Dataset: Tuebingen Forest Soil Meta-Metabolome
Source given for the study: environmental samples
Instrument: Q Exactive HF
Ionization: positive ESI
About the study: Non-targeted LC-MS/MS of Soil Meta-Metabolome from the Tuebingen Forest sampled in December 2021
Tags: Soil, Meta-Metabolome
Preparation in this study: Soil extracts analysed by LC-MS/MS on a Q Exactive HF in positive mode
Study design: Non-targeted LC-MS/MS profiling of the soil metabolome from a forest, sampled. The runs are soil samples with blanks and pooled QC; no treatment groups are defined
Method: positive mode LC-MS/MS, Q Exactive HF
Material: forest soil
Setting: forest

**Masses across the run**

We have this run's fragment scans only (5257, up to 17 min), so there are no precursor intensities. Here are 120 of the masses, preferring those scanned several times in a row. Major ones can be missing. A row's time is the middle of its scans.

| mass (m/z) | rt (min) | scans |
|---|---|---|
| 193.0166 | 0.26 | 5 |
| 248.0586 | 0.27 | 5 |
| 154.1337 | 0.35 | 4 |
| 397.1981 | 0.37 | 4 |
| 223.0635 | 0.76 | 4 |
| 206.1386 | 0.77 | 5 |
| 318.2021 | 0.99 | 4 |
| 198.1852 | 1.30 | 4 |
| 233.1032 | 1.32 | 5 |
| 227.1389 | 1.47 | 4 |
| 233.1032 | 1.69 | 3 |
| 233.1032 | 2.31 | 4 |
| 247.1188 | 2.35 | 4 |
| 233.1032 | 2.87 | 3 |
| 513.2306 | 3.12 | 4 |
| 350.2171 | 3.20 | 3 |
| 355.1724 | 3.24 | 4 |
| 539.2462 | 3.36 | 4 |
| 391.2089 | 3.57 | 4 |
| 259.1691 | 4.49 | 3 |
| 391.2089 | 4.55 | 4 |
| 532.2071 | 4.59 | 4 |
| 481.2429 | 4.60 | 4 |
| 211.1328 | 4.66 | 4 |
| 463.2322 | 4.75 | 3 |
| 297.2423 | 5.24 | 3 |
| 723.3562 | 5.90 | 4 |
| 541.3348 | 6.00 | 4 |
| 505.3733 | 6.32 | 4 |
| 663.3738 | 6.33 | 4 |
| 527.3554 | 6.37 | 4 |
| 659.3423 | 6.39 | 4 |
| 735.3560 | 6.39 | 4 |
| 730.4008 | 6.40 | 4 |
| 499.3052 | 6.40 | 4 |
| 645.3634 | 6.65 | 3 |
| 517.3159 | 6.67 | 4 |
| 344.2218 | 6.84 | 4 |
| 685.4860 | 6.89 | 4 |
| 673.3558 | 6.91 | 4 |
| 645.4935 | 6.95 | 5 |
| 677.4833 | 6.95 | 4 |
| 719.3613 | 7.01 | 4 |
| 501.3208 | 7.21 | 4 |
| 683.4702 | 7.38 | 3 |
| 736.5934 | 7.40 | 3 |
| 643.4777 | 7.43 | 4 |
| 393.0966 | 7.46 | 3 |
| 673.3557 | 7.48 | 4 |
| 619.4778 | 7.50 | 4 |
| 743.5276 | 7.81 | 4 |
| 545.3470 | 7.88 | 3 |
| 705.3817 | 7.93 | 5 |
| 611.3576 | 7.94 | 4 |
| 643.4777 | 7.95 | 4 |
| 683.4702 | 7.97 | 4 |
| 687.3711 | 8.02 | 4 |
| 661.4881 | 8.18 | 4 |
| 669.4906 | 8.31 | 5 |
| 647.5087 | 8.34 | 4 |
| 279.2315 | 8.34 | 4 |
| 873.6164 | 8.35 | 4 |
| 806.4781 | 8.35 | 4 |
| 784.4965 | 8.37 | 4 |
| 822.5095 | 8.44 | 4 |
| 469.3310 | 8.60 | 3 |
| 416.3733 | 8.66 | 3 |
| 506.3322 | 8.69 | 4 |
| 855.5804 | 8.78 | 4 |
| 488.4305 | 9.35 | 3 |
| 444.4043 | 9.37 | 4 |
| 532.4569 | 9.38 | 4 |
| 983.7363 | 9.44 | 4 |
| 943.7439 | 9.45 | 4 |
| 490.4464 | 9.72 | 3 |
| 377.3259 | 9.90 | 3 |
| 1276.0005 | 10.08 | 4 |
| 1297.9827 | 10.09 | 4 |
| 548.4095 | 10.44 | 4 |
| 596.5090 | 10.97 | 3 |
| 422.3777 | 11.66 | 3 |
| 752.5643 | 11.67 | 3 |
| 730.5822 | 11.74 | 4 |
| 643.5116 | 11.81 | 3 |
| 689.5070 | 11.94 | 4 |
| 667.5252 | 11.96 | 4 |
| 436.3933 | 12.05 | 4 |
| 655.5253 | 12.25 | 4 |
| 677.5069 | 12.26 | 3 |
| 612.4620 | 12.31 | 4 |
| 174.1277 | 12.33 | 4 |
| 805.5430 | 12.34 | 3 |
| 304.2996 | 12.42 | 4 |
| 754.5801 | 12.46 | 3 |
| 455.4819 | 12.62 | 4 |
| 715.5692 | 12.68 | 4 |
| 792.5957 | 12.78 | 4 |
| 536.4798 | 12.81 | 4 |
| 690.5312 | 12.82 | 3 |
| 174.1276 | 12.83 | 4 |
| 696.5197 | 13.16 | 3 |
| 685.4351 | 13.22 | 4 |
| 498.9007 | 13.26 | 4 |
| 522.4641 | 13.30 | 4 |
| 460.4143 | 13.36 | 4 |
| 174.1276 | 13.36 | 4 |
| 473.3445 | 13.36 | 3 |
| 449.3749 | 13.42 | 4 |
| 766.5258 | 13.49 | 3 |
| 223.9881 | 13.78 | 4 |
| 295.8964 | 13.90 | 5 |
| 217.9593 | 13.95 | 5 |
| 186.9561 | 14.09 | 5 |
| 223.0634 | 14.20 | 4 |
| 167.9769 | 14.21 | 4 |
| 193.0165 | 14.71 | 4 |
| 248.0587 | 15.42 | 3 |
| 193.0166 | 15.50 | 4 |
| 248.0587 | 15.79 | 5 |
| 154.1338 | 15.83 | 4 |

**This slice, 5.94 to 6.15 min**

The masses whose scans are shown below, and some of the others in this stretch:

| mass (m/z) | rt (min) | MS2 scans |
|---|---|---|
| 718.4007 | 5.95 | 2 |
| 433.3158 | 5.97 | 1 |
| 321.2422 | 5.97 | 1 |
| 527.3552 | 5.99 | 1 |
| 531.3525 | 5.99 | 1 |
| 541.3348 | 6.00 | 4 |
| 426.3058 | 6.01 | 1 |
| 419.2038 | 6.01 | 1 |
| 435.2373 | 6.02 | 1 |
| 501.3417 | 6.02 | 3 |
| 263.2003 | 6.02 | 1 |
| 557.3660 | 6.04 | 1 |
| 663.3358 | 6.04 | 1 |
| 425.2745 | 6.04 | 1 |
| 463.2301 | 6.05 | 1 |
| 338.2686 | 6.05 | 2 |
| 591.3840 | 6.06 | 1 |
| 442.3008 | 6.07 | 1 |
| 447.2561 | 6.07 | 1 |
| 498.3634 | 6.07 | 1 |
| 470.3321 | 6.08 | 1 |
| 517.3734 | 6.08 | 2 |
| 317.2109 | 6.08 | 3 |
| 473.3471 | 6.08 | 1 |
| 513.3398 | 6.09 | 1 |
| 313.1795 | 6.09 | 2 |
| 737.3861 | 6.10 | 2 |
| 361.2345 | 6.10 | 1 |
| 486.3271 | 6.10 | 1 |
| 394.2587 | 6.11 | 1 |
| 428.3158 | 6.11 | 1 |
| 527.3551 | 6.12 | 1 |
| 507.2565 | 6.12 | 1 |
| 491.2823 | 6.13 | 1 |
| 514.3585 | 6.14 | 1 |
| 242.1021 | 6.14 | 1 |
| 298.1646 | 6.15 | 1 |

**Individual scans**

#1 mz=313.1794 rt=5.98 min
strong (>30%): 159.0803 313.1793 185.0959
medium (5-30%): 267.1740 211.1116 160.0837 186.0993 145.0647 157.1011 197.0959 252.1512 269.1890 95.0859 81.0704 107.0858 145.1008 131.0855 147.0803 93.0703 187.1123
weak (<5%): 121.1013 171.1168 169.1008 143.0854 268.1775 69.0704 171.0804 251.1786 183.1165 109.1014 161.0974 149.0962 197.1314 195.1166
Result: Composition C20H25O3+; not identified further. Class: Prenol lipids.
Annotated peaks:
69.0704 C5H9+
81.0704 C6H9+
93.0703 C7H9+
95.0859 C7H11+
107.0858 C8H11+
143.0854 C11H11+ (loss of C9H14O3)
145.0647 C10H9O+ (loss of C10H16O2)
147.0803 C10H11O+ (loss of C10H14O2)
157.1011 C12H13+ (loss of C8H12O3)
159.0803 C11H11O+ (loss of C9H14O2)
169.1008 C13H13+ (loss of C7H12O3)
171.0804 C12H11O+ (loss of C8H14O2)
171.1168 C13H15+ (loss of C7H10O3)
185.0959 C13H13O+ (loss of C7H12O2)
187.1123 C13H15O+ (loss of C7H10O2)
197.0959 C14H13O+ (loss of C6H12O2)
211.1116 C15H15O+ (loss of C5H10O2)
267.1740 C19H23O+ (loss of CH2O2)
313.1793 C20H25O3+ (precursor)

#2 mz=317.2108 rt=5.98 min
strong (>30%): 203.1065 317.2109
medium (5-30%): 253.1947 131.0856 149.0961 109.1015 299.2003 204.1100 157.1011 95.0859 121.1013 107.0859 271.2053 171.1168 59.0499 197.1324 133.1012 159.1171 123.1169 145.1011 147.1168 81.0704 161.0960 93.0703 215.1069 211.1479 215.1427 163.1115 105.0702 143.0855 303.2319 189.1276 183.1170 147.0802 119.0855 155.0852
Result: Composition C20H29O3+; not identified further.
Annotated peaks:
59.0499 C3H7O+
81.0704 C6H9+
93.0703 C7H9+
95.0859 C7H11+
105.0702 C8H9+
107.0859 C8H11+
109.1015 C8H13+
119.0855 C9H11+ (loss of C11H18O3)
143.0855 C11H11+ (loss of C9H18O3)
147.0802 C10H11O+ (loss of C10H18O2)
149.0961 C10H13O+ (loss of C10H16O2)
155.0852 C12H11+ (loss of C8H18O3)
157.1011 C12H13+ (loss of C8H16O3)
161.0960 C11H13O+ (loss of C9H16O2)
163.1115 C11H15O+ (loss of C9H14O2)
171.1168 C13H15+ (loss of C7H14O3)
183.1170 C14H15+ (loss of C6H14O3)
189.1276 C13H17O+ (loss of C7H12O2)
197.1324 C15H17+ (loss of C5H12O3)
203.1065 C13H15O2+ (loss of C7H14O)
211.1479 C16H19+ (loss of C4H10O3)
215.1069 C14H15O2+ (loss of C6H14O)
215.1427 C15H19O+ (loss of C5H10O2)
253.1947 C19H25+ (loss of CH2O2 + H2O)
271.2053 C19H27O+ (loss of CH2O2)
299.2003 C20H27O2+ (loss of H2O)
317.2109 C20H29O3+ (precursor)

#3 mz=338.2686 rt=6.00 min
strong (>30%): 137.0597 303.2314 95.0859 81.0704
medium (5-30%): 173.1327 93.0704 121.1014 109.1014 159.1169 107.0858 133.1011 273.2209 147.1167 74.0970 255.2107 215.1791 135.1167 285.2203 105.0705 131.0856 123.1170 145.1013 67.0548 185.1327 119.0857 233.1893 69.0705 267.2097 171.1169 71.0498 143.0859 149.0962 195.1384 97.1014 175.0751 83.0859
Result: Likely formula C20H32O3 ([M+NH4]+, ion C20H36NO3+).
Annotated peaks:
67.0548 C5H7+
69.0705 C5H9+
71.0498 C4H7O+
81.0704 C6H9+
83.0859 C6H11+
93.0704 C7H9+
95.0859 C7H11+
97.1014 C7H13+
105.0705 C8H9+
107.0858 C8H11+
109.1014 C8H13+
119.0857 C9H11+
137.0597 C8H9O2+
143.0859 C11H11+
149.0962 C10H13O+ (loss of C10H23NO2)
171.1169 C13H15+
173.1327 C13H17+
175.0751 C11H11O2+
185.1327 C14H17+
195.1384 C12H19O2+ (loss of C8H17NO)
233.1893 C16H25O+ (loss of C4H11NO2)
255.2107 C19H27+
273.2209 C19H29O+
303.2314 C20H31O2+ (loss of H2O + NH3)

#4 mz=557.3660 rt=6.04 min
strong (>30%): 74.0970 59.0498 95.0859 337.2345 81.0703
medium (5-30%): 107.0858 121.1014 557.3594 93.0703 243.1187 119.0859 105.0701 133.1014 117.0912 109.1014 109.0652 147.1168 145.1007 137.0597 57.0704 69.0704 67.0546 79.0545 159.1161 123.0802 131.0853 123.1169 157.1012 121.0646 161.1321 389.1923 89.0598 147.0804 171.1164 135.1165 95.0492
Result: By mass alone: 157.1012 C12H13+, 137.0597 C8H9O2+, 123.0802 C8H11O+, 121.0646 C8H9O+, 119.0859 C9H11+, 117.0912 C6H13O2+, 109.1014 C8H13+, 109.0652 C7H9O+, 107.0858 C8H11+, 105.0701 C8H9+, 95.0859 C7H11+, 95.0492 C6H7O+, 93.0703 C7H9+, 89.0598 C4H9O2+, 81.0703 C6H9+, 79.0545 C6H7+, 69.0704 C5H9+, 67.0546 C5H7+, 57.0704 C4H9+.

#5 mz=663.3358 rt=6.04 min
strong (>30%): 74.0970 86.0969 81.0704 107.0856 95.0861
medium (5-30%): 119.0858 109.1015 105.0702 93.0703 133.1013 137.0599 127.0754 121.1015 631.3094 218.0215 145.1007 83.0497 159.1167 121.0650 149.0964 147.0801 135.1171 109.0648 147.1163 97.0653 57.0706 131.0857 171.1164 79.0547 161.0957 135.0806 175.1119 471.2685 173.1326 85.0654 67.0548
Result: Mass differences fit CH4O to 631.3094. By mass alone: 173.1326 C13H17+, 149.0964 C10H13O+, 147.0801 C10H11O+, 137.0599 C8H9O2+, 135.0806 C9H11O+, 127.0754 C7H11O2+, 121.0650 C8H9O+, 119.0858 C9H11+, 109.1015 C8H13+, 109.0648 C7H9O+, 107.0856 C8H11+, 105.0702 C8H9+, 97.0653 C6H9O+, 93.0703 C7H9+, 86.0969 C5H12N+, 83.0497 C5H7O+, 81.0704 C6H9+, 79.0547 C6H7+. Possible markers: 86.0969 (leucine or isoleucine immonium).

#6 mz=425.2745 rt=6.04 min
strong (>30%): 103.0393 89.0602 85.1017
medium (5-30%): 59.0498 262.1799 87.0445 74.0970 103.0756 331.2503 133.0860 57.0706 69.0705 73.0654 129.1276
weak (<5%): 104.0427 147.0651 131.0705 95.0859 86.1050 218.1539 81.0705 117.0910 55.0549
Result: Ion formula probably C20H41O9+.
Annotated peaks:
57.0706 C4H9+
59.0498 C3H7O+
69.0705 C5H9+
73.0654 C4H9O+
85.1017 C6H13+
87.0445 C4H7O2+
89.0602 C4H9O2+
103.0393 C4H7O3+
103.0756 C5H11O2+
129.1276 C8H17O+
131.0705 C6H11O3+
147.0651 C6H11O4+
Possible structures for C20H40O9 [M+H]+ (probability):
0.14 CCCCCCOCCOCCOCCOCCOCCOCCOCC(=O)O
0.86 other

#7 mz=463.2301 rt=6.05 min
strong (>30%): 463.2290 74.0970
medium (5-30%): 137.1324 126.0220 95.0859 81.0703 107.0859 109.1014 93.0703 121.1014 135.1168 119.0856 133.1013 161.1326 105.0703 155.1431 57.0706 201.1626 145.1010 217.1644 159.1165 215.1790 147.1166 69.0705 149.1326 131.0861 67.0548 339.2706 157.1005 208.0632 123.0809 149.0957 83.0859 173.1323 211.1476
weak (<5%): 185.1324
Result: Likely formula C20H40O9 ([M+K]+, ion C20H40KO9+). This ion alone may not settle the call.
Annotated peaks:
57.0706 C4H9+
67.0548 C5H7+
69.0705 C5H9+
81.0703 C6H9+
83.0859 C6H11+
93.0703 C7H9+
95.0859 C7H11+
105.0703 C8H9+
107.0859 C8H11+
109.1014 C8H13+
119.0856 C9H11+
123.0809 C8H11O+
137.1324 C10H17+
149.0957 C10H13O+
149.1326 C11H17+
155.1431 C10H19O+
157.1005 C12H13+
161.1326 C12H17+
173.1323 C13H17+
185.1324 C14H17+
211.1476 C16H19+
215.1790 C16H23+
463.2290 C20H40KO9+ (precursor)

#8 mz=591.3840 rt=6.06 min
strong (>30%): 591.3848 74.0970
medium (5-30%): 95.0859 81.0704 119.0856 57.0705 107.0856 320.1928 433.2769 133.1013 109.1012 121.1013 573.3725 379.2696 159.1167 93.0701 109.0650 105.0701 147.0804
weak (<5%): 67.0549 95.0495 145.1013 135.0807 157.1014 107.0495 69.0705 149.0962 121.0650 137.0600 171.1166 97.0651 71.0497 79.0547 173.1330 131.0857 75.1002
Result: By mass alone: 173.1330 C13H17+, 171.1166 C13H15+, 157.1014 C12H13+, 149.0962 C10H13O+, 137.0600 C8H9O2+, 135.0807 C9H11O+, 121.0650 C8H9O+, 119.0856 C9H11+, 109.1012 C8H13+, 109.0650 C7H9O+, 107.0856 C8H11+, 107.0495 C7H7O+, 105.0701 C8H9+, 97.0651 C6H9O+, 95.0859 C7H11+, 95.0495 C6H7O+, 93.0701 C7H9+, 81.0704 C6H9+, 79.0547 C6H7+, 74.0970 C4H12N+, 71.0497 C4H7O+. Ranked ion formulas (unconfirmed): C29H55N2O10+, score 0.43.

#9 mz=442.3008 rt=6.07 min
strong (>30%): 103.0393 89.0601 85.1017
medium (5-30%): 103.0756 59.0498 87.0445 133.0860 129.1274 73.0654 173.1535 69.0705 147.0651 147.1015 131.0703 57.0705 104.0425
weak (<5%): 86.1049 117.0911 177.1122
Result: Elutes with scan 7, and together they fit one molecule, C20H40O9, as [M+K]+ there and [M+NH4]+ here. [M+NH4]+ of C20H40O9; best candidate, uncertain: CCCCCCOCCOCCOCCOCCOCCOCCOCC(=O)O. Class: Carboxylic acids and derivatives.
Annotated peaks:
57.0705 C4H9+
59.0498 C3H7O+
69.0705 C5H9+
73.0654 C4H9O+
85.1017 C6H13+
87.0445 C4H7O2+
89.0601 C4H9O2+
103.0393 C4H7O3+
103.0756 C5H11O2+
129.1274 C8H17O+
131.0703 C6H11O3+
147.0651 C6H11O4+
147.1015 C7H15O3+
173.1535 C10H21O2+
Possible structures for C20H40O9 [M+NH4]+ (probability):
0.55 CCCCCCOCCOCCOCCOCCOCCOCCOCC(=O)O
0.45 other

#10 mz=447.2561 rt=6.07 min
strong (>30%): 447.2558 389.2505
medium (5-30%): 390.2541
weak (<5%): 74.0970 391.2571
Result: Appears at about the same time as scan 9, and the two masses fit one molecule, C20H40O9, as [M+NH4]+ there and [M+Na]+ here. So this ion is probably C20H40NaO9+.
Annotated peaks:
389.2505 C18H38NaO7+ (loss of C2H2O2)
447.2558 C20H40NaO9+ (precursor)

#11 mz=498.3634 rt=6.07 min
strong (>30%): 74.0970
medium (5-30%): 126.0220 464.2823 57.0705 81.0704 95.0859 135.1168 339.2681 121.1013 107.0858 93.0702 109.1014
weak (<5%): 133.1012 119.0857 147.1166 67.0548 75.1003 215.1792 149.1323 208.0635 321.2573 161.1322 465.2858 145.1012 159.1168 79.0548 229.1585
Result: By mass alone: 109.1014 C8H13+, 107.0858 C8H11+, 95.0859 C7H11+, 93.0702 C7H9+, 81.0704 C6H9+, 74.0970 C4H12N+. Ranked ion formulas (unconfirmed): C24H52NO9+, score 0.49.

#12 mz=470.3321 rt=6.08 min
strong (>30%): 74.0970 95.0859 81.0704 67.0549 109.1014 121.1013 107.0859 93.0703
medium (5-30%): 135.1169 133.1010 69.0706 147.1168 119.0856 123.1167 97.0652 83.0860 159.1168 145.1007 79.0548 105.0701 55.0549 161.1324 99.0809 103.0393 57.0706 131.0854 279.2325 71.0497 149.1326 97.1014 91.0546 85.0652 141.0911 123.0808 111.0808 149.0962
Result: By mass alone: 161.1324 C12H17+, 149.1326 C11H17+, 149.0962 C10H13O+, 141.0911 C8H13O2+, 123.0808 C8H11O+, 119.0856 C9H11+, 111.0808 C7H11O+, 109.1014 C8H13+, 107.0859 C8H11+, 105.0701 C8H9+, 103.0393 C4H7O3+, 99.0809 C6H11O+, 97.1014 C7H13+, 97.0652 C6H9O+, 95.0859 C7H11+, 93.0703 C7H9+, 91.0546 C7H7+, 85.0652 C5H9O+, 83.0860 C6H11+, 81.0704 C6H9+, 79.0548 C6H7+, 71.0497 C4H7O+.

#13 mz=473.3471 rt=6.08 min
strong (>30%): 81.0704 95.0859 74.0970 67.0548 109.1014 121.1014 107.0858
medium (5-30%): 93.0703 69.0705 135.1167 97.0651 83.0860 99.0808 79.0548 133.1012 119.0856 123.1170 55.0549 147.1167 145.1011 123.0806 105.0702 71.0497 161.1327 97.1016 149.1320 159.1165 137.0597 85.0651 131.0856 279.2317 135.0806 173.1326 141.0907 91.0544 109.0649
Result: By mass alone: 173.1326 C13H17+, 161.1327 C12H17+, 141.0907 C8H13O2+, 135.0806 C9H11O+, 123.0806 C8H11O+, 119.0856 C9H11+, 109.1014 C8H13+, 109.0649 C7H9O+, 107.0858 C8H11+, 105.0702 C8H9+, 99.0808 C6H11O+, 97.1016 C7H13+, 97.0651 C6H9O+, 95.0859 C7H11+, 93.0703 C7H9+, 91.0544 C7H7+, 85.0651 C5H9O+, 83.0860 C6H11+, 81.0704 C6H9+, 79.0548 C6H7+.

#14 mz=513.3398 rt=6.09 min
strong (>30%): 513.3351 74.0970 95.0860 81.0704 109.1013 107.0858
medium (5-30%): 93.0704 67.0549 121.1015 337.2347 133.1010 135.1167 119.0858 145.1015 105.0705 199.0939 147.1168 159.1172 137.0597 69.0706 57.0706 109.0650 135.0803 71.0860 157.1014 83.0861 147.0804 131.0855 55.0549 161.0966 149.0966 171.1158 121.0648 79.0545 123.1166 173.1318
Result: By mass alone: 157.1014 C12H13+, 149.0966 C10H13O+, 137.0597 C8H9O2+, 135.0803 C9H11O+, 121.0648 C8H9O+, 119.0858 C9H11+, 109.1013 C8H13+, 109.0650 C7H9O+, 107.0858 C8H11+, 95.0860 C7H11+, 93.0704 C7H9+, 81.0704 C6H9+, 79.0545 C6H7+, 71.0860 C5H11+.

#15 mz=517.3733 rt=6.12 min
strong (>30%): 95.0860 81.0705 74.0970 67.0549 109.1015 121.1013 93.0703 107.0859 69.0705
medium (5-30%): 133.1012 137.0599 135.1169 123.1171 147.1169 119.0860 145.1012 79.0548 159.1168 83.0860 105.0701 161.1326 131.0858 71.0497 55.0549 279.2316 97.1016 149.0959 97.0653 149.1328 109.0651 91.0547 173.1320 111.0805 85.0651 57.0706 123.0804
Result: By mass alone: 161.1326 C12H17+, 149.1328 C11H17+, 149.0959 C10H13O+, 137.0599 C8H9O2+, 123.0804 C8H11O+, 119.0860 C9H11+, 111.0805 C7H11O+, 109.1015 C8H13+, 109.0651 C7H9O+, 107.0859 C8H11+, 105.0701 C8H9+, 97.1016 C7H13+, 97.0653 C6H9O+, 95.0860 C7H11+, 93.0703 C7H9+, 91.0547 C7H7+, 85.0651 C5H9O+, 83.0860 C6H11+.

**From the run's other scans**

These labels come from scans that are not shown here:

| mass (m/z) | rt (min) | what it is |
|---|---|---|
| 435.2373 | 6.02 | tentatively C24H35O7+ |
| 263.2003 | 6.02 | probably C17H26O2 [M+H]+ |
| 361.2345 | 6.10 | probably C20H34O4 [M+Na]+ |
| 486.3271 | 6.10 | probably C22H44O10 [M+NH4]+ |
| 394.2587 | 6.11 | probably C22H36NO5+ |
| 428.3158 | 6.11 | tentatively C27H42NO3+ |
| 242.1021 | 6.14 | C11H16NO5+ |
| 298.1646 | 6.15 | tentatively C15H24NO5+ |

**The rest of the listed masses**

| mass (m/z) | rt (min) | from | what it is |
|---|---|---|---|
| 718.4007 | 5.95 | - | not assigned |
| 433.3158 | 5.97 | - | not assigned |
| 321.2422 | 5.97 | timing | probably [M+H]+ of the molecule that gives 338.2686 (C20H32O3) |
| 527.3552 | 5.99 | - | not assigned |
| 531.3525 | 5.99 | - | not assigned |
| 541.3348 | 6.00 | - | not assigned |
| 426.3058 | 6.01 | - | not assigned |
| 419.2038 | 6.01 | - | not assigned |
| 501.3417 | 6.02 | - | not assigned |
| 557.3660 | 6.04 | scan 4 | not assigned |
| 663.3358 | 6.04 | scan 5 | not assigned |
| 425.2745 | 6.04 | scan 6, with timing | probably [M+H]+ of the molecule that gives 442.3008 (tentatively CCCCCCOCCOCCOCCOCCOCCOCCOCC(=O)O), usually a lab contaminant |
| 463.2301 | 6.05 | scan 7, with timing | probably [M+K]+ of the molecule that gives 442.3008 (tentatively CCCCCCOCCOCCOCCOCCOCCOCCOCC(=O)O), usually a lab contaminant |
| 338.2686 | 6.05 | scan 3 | probably C20H32O3 [M+NH4]+ |
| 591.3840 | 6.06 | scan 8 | not assigned |
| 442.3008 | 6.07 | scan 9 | tentatively CCCCCCOCCOCCOCCOCCOCCOCCOCC(=O)O, C20H40O9 [M+NH4]+, usually a lab contaminant |
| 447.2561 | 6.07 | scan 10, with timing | probably [M+Na]+ of the molecule that gives 442.3008 (tentatively CCCCCCOCCOCCOCCOCCOCCOCCOCC(=O)O), usually a lab contaminant |
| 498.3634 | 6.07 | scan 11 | not assigned |
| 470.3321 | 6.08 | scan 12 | not assigned |
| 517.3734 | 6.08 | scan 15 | not assigned |
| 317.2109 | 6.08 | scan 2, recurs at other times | C20H29O3+ (perhaps background, or a peak's tail) |
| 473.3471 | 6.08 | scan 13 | not assigned |
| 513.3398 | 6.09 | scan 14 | not assigned |
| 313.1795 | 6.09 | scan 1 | C20H25O3+ |
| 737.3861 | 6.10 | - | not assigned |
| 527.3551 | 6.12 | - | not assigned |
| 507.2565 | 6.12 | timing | probably [M+K]+ of the molecule that gives 486.3271 (C22H44O10) |
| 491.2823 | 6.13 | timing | probably [M+Na]+ of the molecule that gives 486.3271 (C22H44O10) |
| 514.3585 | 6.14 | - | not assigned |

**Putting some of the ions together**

- At 6.05 min, 2 masses probably come from one molecule, C20H32O3: 338.2686 [M+NH4]+ and 321.2422 [M+H]+.
- At 6.07 min, 4 masses probably come from one molecule, tentatively CCCCCCOCCOCCOCCOCCOCCOCCOCC(=O)O (C20H40O9), usually a lab contaminant: 442.3008 [M+NH4]+, 425.2745 [M+H]+, 447.2561 [M+Na]+ and 463.2301 [M+K]+.
- At 6.10 min, 3 masses probably come from one molecule, C22H44O10: 486.3271 [M+NH4]+, 491.2823 [M+Na]+ and 507.2565 [M+K]+.